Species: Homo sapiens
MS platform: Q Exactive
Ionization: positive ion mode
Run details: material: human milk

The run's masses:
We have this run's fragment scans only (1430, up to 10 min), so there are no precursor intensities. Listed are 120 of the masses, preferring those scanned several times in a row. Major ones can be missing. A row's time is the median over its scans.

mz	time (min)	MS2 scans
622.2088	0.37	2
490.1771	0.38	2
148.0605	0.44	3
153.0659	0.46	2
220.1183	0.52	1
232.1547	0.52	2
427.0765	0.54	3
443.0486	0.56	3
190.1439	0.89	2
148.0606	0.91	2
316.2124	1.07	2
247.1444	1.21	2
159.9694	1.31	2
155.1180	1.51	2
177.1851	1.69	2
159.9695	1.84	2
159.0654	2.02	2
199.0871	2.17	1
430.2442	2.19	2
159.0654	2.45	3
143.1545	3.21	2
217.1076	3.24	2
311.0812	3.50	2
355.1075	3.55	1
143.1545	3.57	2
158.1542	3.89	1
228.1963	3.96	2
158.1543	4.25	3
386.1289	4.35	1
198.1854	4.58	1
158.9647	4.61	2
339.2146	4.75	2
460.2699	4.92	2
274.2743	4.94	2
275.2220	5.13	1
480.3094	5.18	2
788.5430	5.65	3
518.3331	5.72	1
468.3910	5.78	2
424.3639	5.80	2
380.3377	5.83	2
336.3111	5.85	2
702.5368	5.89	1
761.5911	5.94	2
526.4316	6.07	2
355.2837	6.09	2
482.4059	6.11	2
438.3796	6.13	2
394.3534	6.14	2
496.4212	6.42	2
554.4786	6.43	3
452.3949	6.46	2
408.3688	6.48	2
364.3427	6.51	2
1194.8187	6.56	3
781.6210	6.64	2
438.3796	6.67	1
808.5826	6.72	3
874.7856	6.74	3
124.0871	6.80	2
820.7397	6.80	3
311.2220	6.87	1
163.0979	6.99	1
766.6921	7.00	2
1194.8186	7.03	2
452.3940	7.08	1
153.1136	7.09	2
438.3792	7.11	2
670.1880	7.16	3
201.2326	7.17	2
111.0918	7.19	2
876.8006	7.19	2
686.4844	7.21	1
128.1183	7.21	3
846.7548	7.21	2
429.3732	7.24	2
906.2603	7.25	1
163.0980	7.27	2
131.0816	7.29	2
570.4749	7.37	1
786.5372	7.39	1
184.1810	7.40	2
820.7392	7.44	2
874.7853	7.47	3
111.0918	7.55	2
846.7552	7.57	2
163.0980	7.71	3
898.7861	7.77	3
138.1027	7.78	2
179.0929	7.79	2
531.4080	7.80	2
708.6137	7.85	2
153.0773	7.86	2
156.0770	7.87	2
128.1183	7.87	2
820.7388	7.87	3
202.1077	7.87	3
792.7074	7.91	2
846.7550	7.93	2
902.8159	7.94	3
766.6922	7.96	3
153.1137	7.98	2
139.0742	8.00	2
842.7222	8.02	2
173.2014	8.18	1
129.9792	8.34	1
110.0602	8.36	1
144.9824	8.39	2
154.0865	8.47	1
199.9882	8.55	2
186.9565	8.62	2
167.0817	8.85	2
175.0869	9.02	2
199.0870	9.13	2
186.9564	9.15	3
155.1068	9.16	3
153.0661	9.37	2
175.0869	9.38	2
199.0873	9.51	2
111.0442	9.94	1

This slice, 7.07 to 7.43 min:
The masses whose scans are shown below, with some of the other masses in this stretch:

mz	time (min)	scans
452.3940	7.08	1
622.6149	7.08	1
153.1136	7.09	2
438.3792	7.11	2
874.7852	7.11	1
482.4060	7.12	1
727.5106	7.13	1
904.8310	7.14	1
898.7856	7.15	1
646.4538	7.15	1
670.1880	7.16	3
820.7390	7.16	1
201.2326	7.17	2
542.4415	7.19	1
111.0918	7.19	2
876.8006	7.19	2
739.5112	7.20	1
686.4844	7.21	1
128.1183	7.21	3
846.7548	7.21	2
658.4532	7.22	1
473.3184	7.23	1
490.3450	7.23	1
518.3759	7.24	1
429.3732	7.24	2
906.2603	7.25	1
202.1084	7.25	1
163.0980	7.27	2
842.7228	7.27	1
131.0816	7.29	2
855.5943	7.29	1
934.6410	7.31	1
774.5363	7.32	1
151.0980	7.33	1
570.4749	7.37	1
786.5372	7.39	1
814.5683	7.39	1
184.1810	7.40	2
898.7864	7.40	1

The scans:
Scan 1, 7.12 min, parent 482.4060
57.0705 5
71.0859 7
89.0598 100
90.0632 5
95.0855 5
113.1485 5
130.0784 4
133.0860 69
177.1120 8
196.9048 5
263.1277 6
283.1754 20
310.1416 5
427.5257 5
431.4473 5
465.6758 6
Likely formula C25H52O7 ([M+NH4]+, ion C25H56NO7+). Confidence 0.90. Likely class: Organooxygen compounds.
Possible structures for C25H52O7 [M+NH4]+ (probability): CCCCCCCCCCCCCOCCOCCOCCOCCOCCOCCO: 28%; CCCCCCCCCCCC(C)OCCOCCOCCOCCOCCOCCO (in silico): 6%; other: 66%
Fragment ions: 57.0705 C4H9+; 71.0859 C5H11+; 95.0855 C7H11+; 283.1754 C12H27O7+ loss of C13H29N

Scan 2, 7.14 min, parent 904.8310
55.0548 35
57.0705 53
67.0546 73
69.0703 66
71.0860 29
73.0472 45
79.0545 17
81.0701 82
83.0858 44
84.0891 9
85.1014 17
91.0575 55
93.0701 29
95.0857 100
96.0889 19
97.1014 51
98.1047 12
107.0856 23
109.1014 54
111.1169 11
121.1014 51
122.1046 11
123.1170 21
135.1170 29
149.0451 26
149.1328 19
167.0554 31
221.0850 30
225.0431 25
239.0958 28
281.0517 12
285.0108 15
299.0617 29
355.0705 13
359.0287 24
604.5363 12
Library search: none. No confident formula. Fragments with one fitting formula: 149.1328 C11H17+, 149.0451 C5H9O5+, 135.1170 C10H15+, 123.1170 C9H15+, 121.1014 C9H13+, 111.1169 C8H15+, 109.1014 C8H13+, 107.0856 C8H11+, 97.1014 C7H13+, 95.0857 C7H11+, 93.0701 C7H9+, 85.1014 C6H13+, 83.0858 C6H11+, 81.0701 C6H9+, 79.0545 C6H7+, 71.0860 C5H11+, 69.0703 C5H9+, 67.0546 C5H7+.

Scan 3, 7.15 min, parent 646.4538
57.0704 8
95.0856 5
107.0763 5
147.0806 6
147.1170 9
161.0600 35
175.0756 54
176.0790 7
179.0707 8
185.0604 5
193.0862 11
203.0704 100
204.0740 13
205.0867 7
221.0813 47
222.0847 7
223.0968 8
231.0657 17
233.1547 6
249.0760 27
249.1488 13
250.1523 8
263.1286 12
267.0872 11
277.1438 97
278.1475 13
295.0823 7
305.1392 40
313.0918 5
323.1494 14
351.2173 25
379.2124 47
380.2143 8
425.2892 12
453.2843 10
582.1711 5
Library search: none. No confident formula. Fragments with one fitting formula: 147.1170 C11H15+, 95.0856 C7H11+.

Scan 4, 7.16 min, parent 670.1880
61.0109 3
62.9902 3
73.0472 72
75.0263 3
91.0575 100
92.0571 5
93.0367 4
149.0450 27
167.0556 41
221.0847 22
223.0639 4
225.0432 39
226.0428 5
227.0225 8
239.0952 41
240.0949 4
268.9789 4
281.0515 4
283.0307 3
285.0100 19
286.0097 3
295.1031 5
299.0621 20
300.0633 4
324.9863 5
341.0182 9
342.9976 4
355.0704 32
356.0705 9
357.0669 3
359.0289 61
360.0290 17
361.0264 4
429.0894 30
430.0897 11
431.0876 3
Likely siloxane background ion. Confidence 0.95.

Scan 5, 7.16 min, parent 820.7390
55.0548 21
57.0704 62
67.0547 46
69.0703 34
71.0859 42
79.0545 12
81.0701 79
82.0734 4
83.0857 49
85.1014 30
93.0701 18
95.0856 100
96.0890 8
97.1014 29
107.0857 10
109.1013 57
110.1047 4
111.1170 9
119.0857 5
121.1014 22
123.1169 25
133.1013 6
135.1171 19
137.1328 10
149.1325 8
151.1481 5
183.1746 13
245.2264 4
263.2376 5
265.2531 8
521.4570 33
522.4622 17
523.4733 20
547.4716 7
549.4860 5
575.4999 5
Likely formula C51H94O6 ([M+NH4]+, ion C51H98NO6+). Confidence 0.78.
Fragment ions: 55.0548 C4H7+; 57.0704 C4H9+; 67.0547 C5H7+; 69.0703 C5H9+; 71.0859 C5H11+; 79.0545 C6H7+; 81.0701 C6H9+; 83.0857 C6H11+; 85.1014 C6H13+; 93.0701 C7H9+; 95.0856 C7H11+; 97.1014 C7H13+; 107.0857 C8H11+; 109.1013 C8H13+; 111.1170 C8H15+; 119.0857 C9H11+; 121.1014 C9H13+; 123.1169 C9H15+; 133.1013 C10H13+; 135.1171 C10H15+; 137.1328 C10H17+; 149.1325 C11H17+; 151.1481 C11H19+; 183.1746 C12H23O+; 245.2264 C18H29+; 263.2376 C18H31O+; 265.2531 C18H33O+; 521.4570 C33H61O4+; 523.4733 C33H63O4+; 547.4716 C35H63O4+

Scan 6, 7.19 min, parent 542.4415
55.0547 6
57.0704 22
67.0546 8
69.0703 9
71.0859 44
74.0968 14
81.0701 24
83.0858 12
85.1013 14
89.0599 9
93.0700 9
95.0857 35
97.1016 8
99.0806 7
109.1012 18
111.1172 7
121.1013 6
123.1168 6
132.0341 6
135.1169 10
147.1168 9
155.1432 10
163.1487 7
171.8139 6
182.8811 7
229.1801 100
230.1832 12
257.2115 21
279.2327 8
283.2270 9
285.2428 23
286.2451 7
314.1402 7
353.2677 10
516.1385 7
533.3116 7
Likely formula C31H56O6 ([M+NH4]+, ion C31H60NO6+). Confidence 0.96. Likely class: Glycerolipids.
Fragment ions: 55.0547 C4H7+; 57.0704 C4H9+; 67.0546 C5H7+; 69.0703 C5H9+; 71.0859 C5H11+; 81.0701 C6H9+; 83.0858 C6H11+; 85.1013 C6H13+; 93.0700 C7H9+; 95.0857 C7H11+; 97.1016 C7H13+; 99.0806 C6H11O+; 109.1012 C8H13+; 111.1172 C8H15+; 121.1013 C9H13+; 123.1168 C9H15+; 135.1169 C10H15+; 147.1168 C11H15+; 155.1432 C10H19O+; 163.1487 C12H19+; 229.1801 C13H25O3+; 257.2115 C15H29O3+; 279.2327 C18H31O2+; 283.2270 C17H31O3+; 285.2428 C17H33O3+

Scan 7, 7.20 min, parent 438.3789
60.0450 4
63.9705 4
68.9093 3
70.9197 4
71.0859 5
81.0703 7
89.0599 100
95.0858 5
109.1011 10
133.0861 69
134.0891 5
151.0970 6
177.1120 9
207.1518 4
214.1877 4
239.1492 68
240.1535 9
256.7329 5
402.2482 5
Likely formula C23H48O6 ([M+NH4]+, ion C23H52NO6+). Confidence 0.88. Likely class: Organooxygen compounds.
Possible structures for C23H48O6 [M+NH4]+ (probability): 2-[2-[2-[2-(2-tridecoxyethoxy)ethoxy]ethoxy]ethoxy]ethanol, CCCCCCCCCCCCCOCCOCCOCCOCCOCCO: 13%; CCCCCCCCCCCC(C)OCCOCCOCCOCCOCCO (in silico): 8%; CCCCCCCC(CCCCC)OCCOCCOCCOCCOCCO: 3%; other: 76%
Fragment ions: 71.0859 C5H11+; 81.0703 C6H9+; 95.0858 C7H11+; 109.1011 C8H13+; 151.0970 C6H15O4+; 239.1492 C10H23O6+ loss of C13H29N

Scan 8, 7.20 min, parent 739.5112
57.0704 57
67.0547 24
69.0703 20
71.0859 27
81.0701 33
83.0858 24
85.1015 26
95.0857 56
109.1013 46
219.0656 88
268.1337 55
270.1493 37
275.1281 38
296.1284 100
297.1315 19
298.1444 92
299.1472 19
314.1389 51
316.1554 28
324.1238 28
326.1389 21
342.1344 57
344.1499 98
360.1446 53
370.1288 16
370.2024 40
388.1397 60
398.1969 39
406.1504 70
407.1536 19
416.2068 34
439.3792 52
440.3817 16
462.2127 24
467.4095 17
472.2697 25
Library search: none. Tentative formulas, best first: C40H71N2O10+, score 0.71. Under C40H71N2O10+: assigned product ions: 467.4095 C29H55O4+, 439.3792 C27H51O4+, 406.1504 C20H24NO8+, 398.1969 C23H28NO5+, 388.1397 C20H22NO7+, 370.2024 C22H28NO4+, 370.1288 C20H20NO6+, 360.1446 C19H22NO6+, 344.1499 C19H22NO5+, 342.1344 C19H20NO5+, 326.1389 C19H20NO4+, 324.1238 C19H18NO4+, 316.1554 C18H22NO4+, 314.1389 C18H20NO4+, 298.1444 C18H20NO3+, 296.1284 C18H18NO3+, 275.1281 C16H19O4+, 270.1493 C17H20NO2+, 268.1337 C17H18NO2+, 219.0656 C12H11O4+, 109.1013 C8H13+, 95.0857 C7H11+, 85.1015 C6H13+, 83.0858 C6H11+, 81.0701 C6H9+, 71.0859 C5H11+, 69.0703 C5H9+, 67.0547 C5H7+, 57.0704 C4H9+.

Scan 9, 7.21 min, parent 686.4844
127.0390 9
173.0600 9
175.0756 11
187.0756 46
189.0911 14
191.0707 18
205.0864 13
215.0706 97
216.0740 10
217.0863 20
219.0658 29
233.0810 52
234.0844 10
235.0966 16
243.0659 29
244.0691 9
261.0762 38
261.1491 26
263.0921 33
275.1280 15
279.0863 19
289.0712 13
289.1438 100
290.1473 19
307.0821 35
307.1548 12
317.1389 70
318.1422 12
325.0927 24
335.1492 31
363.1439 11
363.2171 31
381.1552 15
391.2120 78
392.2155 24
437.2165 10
Ion formula probably C37H68NO10+. A better scan would help confirm this. Confidence 0.72.
Fragment ions: 127.0390 C6H7O3+; 173.0600 C11H9O2+; 175.0756 C11H11O2+; 187.0756 C12H11O2+; 189.0911 C12H13O2+; 191.0707 C11H11O3+; 205.0864 C12H13O3+; 215.0706 C13H11O3+; 217.0863 C13H13O3+; 219.0658 C12H11O4+; 233.0810 C13H13O4+; 235.0966 C13H15O4+; 243.0659 C14H11O4+; 261.0762 C14H13O5+; 261.1491 C16H21O3+; 263.0921 C14H15O5+; 275.1280 C16H19O4+; 279.0863 C14H15O6+; 289.0712 C15H13O6+; 289.1438 C17H21O4+; 307.0821 C15H15O7+; 307.1548 C17H23O5+; 317.1389 C18H21O5+; 325.0927 C15H17O8+; 335.1492 C18H23O6+; 363.1439 C19H23O7+; 363.2171 C21H31O5+

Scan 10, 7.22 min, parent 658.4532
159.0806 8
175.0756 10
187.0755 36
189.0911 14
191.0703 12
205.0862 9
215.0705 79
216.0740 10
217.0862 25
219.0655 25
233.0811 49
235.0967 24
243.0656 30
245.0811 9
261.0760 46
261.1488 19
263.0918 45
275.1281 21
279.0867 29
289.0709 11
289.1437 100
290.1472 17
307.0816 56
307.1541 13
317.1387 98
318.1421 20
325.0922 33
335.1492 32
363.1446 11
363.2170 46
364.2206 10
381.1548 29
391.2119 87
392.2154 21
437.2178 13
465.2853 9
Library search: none. Tentative formulas, best first: C35H64NO10+, score 0.44.

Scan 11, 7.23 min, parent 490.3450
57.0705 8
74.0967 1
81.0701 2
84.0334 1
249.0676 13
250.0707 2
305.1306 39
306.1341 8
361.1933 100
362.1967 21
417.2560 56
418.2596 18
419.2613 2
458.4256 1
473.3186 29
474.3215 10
Ion formula probably C29H49NO3P+. Confidence 0.77. Likely class: Benzene and substituted derivatives. A better scan would help confirm this.
Possible structures for C29H45O3P [M+NH4]+ (probability): bis(2,4-ditert-butylphenyl) methyl phosphite, COP(Oc1ccc(C(C)(C)C)cc1C(C)(C)C)Oc1ccc(C(C)(C)C)cc1C(C)(C)C: 29%; CC(C)(C)c1ccc(OP(C)(=O)Oc2ccc(C(C)(C)C)cc2C(C)(C)C)c(C(C)(C)C)c1: 8%; other: 63%
Fragment ions: 57.0705 C4H9+; 249.0676 C13H14O3P+; 305.1306 C17H22O3P+ loss of C12H27N; 361.1933 C21H30O3P+ loss of C8H19N; 417.2560 C25H38O3P+ loss of C4H11N; 473.3186 C29H46O3P+ loss of NH3

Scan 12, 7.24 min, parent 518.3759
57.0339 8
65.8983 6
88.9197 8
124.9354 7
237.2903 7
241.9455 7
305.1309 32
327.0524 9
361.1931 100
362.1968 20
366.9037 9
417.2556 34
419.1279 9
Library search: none. Tentative formulas, best first: C31H53NO3P+, score 0.12. Fragments with one fitting formula: 57.0339 C3H5O+.

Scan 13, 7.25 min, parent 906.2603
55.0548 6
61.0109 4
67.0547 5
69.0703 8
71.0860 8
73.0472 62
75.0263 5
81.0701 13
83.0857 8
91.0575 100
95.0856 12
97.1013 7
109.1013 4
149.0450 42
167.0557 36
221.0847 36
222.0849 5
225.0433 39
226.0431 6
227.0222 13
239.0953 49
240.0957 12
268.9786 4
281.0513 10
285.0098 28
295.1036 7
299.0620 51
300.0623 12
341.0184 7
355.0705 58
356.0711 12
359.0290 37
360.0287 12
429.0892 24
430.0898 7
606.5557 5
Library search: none. No confident formula. Fragments with one fitting formula: 149.0450 C5H9O5+, 97.1013 C7H13+, 95.0856 C7H11+, 83.0857 C6H11+, 81.0701 C6H9+, 71.0860 C5H11+, 69.0703 C5H9+, 67.0547 C5H7+.

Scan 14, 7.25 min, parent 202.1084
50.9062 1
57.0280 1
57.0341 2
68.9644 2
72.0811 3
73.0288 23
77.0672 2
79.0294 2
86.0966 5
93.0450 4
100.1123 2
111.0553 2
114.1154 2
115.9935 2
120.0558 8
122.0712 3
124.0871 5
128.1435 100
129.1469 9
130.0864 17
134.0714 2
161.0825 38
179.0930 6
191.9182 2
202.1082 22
Ion formula probably C9H16NO4+. A better scan would help confirm this. Some main peaks are unassigned, so the spectrum may be mixed.

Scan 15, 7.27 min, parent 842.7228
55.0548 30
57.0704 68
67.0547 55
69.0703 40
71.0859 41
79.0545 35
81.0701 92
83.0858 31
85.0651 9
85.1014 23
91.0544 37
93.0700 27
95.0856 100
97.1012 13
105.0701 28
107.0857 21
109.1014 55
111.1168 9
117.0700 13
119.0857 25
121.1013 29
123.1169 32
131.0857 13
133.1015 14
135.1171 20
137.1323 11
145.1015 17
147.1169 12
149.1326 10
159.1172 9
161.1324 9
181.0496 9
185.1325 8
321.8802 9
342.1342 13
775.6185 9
Ion formula probably C53H96NO6+.
Fragment ions: 55.0548 C4H7+; 57.0704 C4H9+; 67.0547 C5H7+; 69.0703 C5H9+; 71.0859 C5H11+; 79.0545 C6H7+; 81.0701 C6H9+; 83.0858 C6H11+; 85.0651 C5H9O+; 85.1014 C6H13+; 91.0544 C7H7+; 93.0700 C7H9+; 95.0856 C7H11+; 97.1012 C7H13+; 105.0701 C8H9+; 107.0857 C8H11+; 109.1014 C8H13+; 111.1168 C8H15+; 117.0700 C9H9+; 119.0857 C9H11+; 121.1013 C9H13+; 123.1169 C9H15+; 131.0857 C10H11+; 133.1015 C10H13+; 135.1171 C10H15+; 137.1323 C10H17+; 145.1015 C11H13+; 147.1169 C11H15+; 149.1326 C11H17+; 159.1172 C12H15+; 161.1324 C12H17+; 181.0496 C9H9O4+; 185.1325 C14H17+

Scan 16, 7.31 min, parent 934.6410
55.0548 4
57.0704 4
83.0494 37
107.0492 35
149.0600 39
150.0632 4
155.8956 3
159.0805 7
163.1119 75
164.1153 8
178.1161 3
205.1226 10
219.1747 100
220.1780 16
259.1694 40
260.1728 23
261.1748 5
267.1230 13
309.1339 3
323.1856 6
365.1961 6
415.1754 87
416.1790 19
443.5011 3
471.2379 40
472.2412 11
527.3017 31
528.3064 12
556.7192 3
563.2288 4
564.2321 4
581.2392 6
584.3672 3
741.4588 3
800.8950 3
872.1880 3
[M+NH4]+ of C56H84O10; best candidate, uncertain: CC(C)(C)c1cc(CCC(=O)OCC(CO)(COC(=O)CCc2cc(C(C)(C)C)c(O)c(C(C)(C)C)c2)COC(=O)CCc2cc(C(C)(C)C)c(O)c(C(C)(C)C)c2)cc(C(C)(C)C)c1O. Confidence 0.68. Likely class: Benzene and substituted derivatives.
Possible structures for C56H84O10 [M+NH4]+ (probability): CC(C)(C)c1cc(CCC(=O)OCC(CO)(COC(=O)CCc2cc(C(C)(C)C)c(O)c(C(C)(C)C)c2)COC(=O)CCc2cc(C(C)(C)C)c(O)c(C(C)(C)C)c2)cc(C(C)(C)C)c1O: 68%; other: 32%
Fragment ions: 55.0548 C4H7+; 83.0494 C5H7O+; 107.0492 C7H7O+; 149.0600 C9H9O2+; 159.0805 C11H11O+; 163.1119 C11H15O+; 205.1226 C13H17O2+; 219.1747 C15H23O+; 259.1694 C17H23O2+; 267.1230 C14H19O5+; 323.1856 C18H27O5+; 365.1961 C20H29O6+; 415.1754 C23H27O7+; 471.2379 C27H35O7+; 527.3017 C31H43O7+; 581.2392 C32H37O10+

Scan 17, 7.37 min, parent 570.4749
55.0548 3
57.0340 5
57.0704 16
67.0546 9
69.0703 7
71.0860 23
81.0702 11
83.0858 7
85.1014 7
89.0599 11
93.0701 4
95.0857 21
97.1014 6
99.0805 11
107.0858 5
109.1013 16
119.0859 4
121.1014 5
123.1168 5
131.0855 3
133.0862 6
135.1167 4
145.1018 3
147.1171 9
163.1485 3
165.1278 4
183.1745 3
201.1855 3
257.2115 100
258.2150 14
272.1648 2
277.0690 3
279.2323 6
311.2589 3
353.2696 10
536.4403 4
Ion formula probably C33H64NO6+.
Fragment ions: 57.0340 C3H5O+; 57.0704 C4H9+; 67.0546 C5H7+; 69.0703 C5H9+; 71.0860 C5H11+; 81.0702 C6H9+; 83.0858 C6H11+; 85.1014 C6H13+; 95.0857 C7H11+; 97.1014 C7H13+; 99.0805 C6H11O+; 107.0858 C8H11+; 109.1013 C8H13+; 119.0859 C9H11+; 121.1014 C9H13+; 123.1168 C9H15+; 135.1167 C10H15+; 147.1171 C11H15+; 165.1278 C11H17O+; 257.2115 C15H29O3+; 279.2323 C18H31O2+; 353.2696 C21H37O4+

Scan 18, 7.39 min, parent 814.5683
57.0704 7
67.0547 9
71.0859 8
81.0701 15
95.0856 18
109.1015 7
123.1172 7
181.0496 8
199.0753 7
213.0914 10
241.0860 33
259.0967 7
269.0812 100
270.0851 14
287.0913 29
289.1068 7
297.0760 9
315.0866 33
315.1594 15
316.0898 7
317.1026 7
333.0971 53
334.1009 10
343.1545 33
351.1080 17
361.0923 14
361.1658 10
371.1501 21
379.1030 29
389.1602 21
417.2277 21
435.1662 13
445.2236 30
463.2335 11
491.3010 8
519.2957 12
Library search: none. No confident formula. Fragments with one fitting formula: 123.1172 C9H15+, 109.1015 C8H13+, 95.0856 C7H11+, 81.0701 C6H9+, 71.0859 C5H11+, 67.0547 C5H7+, 57.0704 C4H9+.

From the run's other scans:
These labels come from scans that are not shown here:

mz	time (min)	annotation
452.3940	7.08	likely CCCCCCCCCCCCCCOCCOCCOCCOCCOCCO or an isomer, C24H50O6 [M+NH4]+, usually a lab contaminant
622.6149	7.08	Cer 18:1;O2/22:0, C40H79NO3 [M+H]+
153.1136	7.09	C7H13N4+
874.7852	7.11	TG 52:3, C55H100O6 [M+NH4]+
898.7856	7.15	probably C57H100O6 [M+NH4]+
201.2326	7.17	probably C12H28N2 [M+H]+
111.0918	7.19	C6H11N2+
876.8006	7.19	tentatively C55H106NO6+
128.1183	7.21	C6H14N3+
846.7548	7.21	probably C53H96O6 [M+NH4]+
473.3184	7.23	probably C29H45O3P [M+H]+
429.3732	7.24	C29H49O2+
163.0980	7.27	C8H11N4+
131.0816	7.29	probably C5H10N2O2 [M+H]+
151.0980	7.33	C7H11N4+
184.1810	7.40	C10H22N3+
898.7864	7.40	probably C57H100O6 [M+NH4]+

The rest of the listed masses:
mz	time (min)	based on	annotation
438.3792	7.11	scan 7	probably C23H48O6 [M+NH4]+
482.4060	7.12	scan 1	probably C25H52O7 [M+NH4]+
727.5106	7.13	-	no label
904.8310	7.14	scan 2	no label
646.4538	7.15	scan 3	no label
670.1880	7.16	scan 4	probably a siloxane background ion
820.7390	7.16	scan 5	probably C51H94O6 [M+NH4]+
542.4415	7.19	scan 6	probably C31H56O6 [M+NH4]+
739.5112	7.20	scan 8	no label
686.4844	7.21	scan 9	tentatively C37H68NO10+
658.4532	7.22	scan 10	no label
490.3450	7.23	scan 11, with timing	probably [M+NH4]+ of the molecule that gives 473.3184 (C29H45O3P)
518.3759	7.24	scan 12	no label
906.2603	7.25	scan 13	no label
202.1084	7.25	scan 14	tentatively C9H16NO4+ (the spectrum may be mixed)
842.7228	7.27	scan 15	tentatively C53H96NO6+
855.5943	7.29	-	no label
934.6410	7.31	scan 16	tentatively CC(C)(C)c1cc(CCC(=O)OCC(CO)(COC(=O)CCc2cc(C(C)(C)C)c(O)c(C(C)(C)C)c2)COC(=O)CCc2cc(C(C)(C)C)c(O)c(C(C)(C)C)c2)cc(C(C)(C)C)c1O, C56H84O10 [M+NH4]+, usually a lab contaminant
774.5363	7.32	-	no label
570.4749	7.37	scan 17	tentatively C33H64NO6+
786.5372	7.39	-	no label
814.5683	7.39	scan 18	no label

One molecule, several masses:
- At 7.23 min, 2 masses probably come from one molecule, C29H45O3P: 473.3184 [M+H]+ and 490.3450 [M+NH4]+.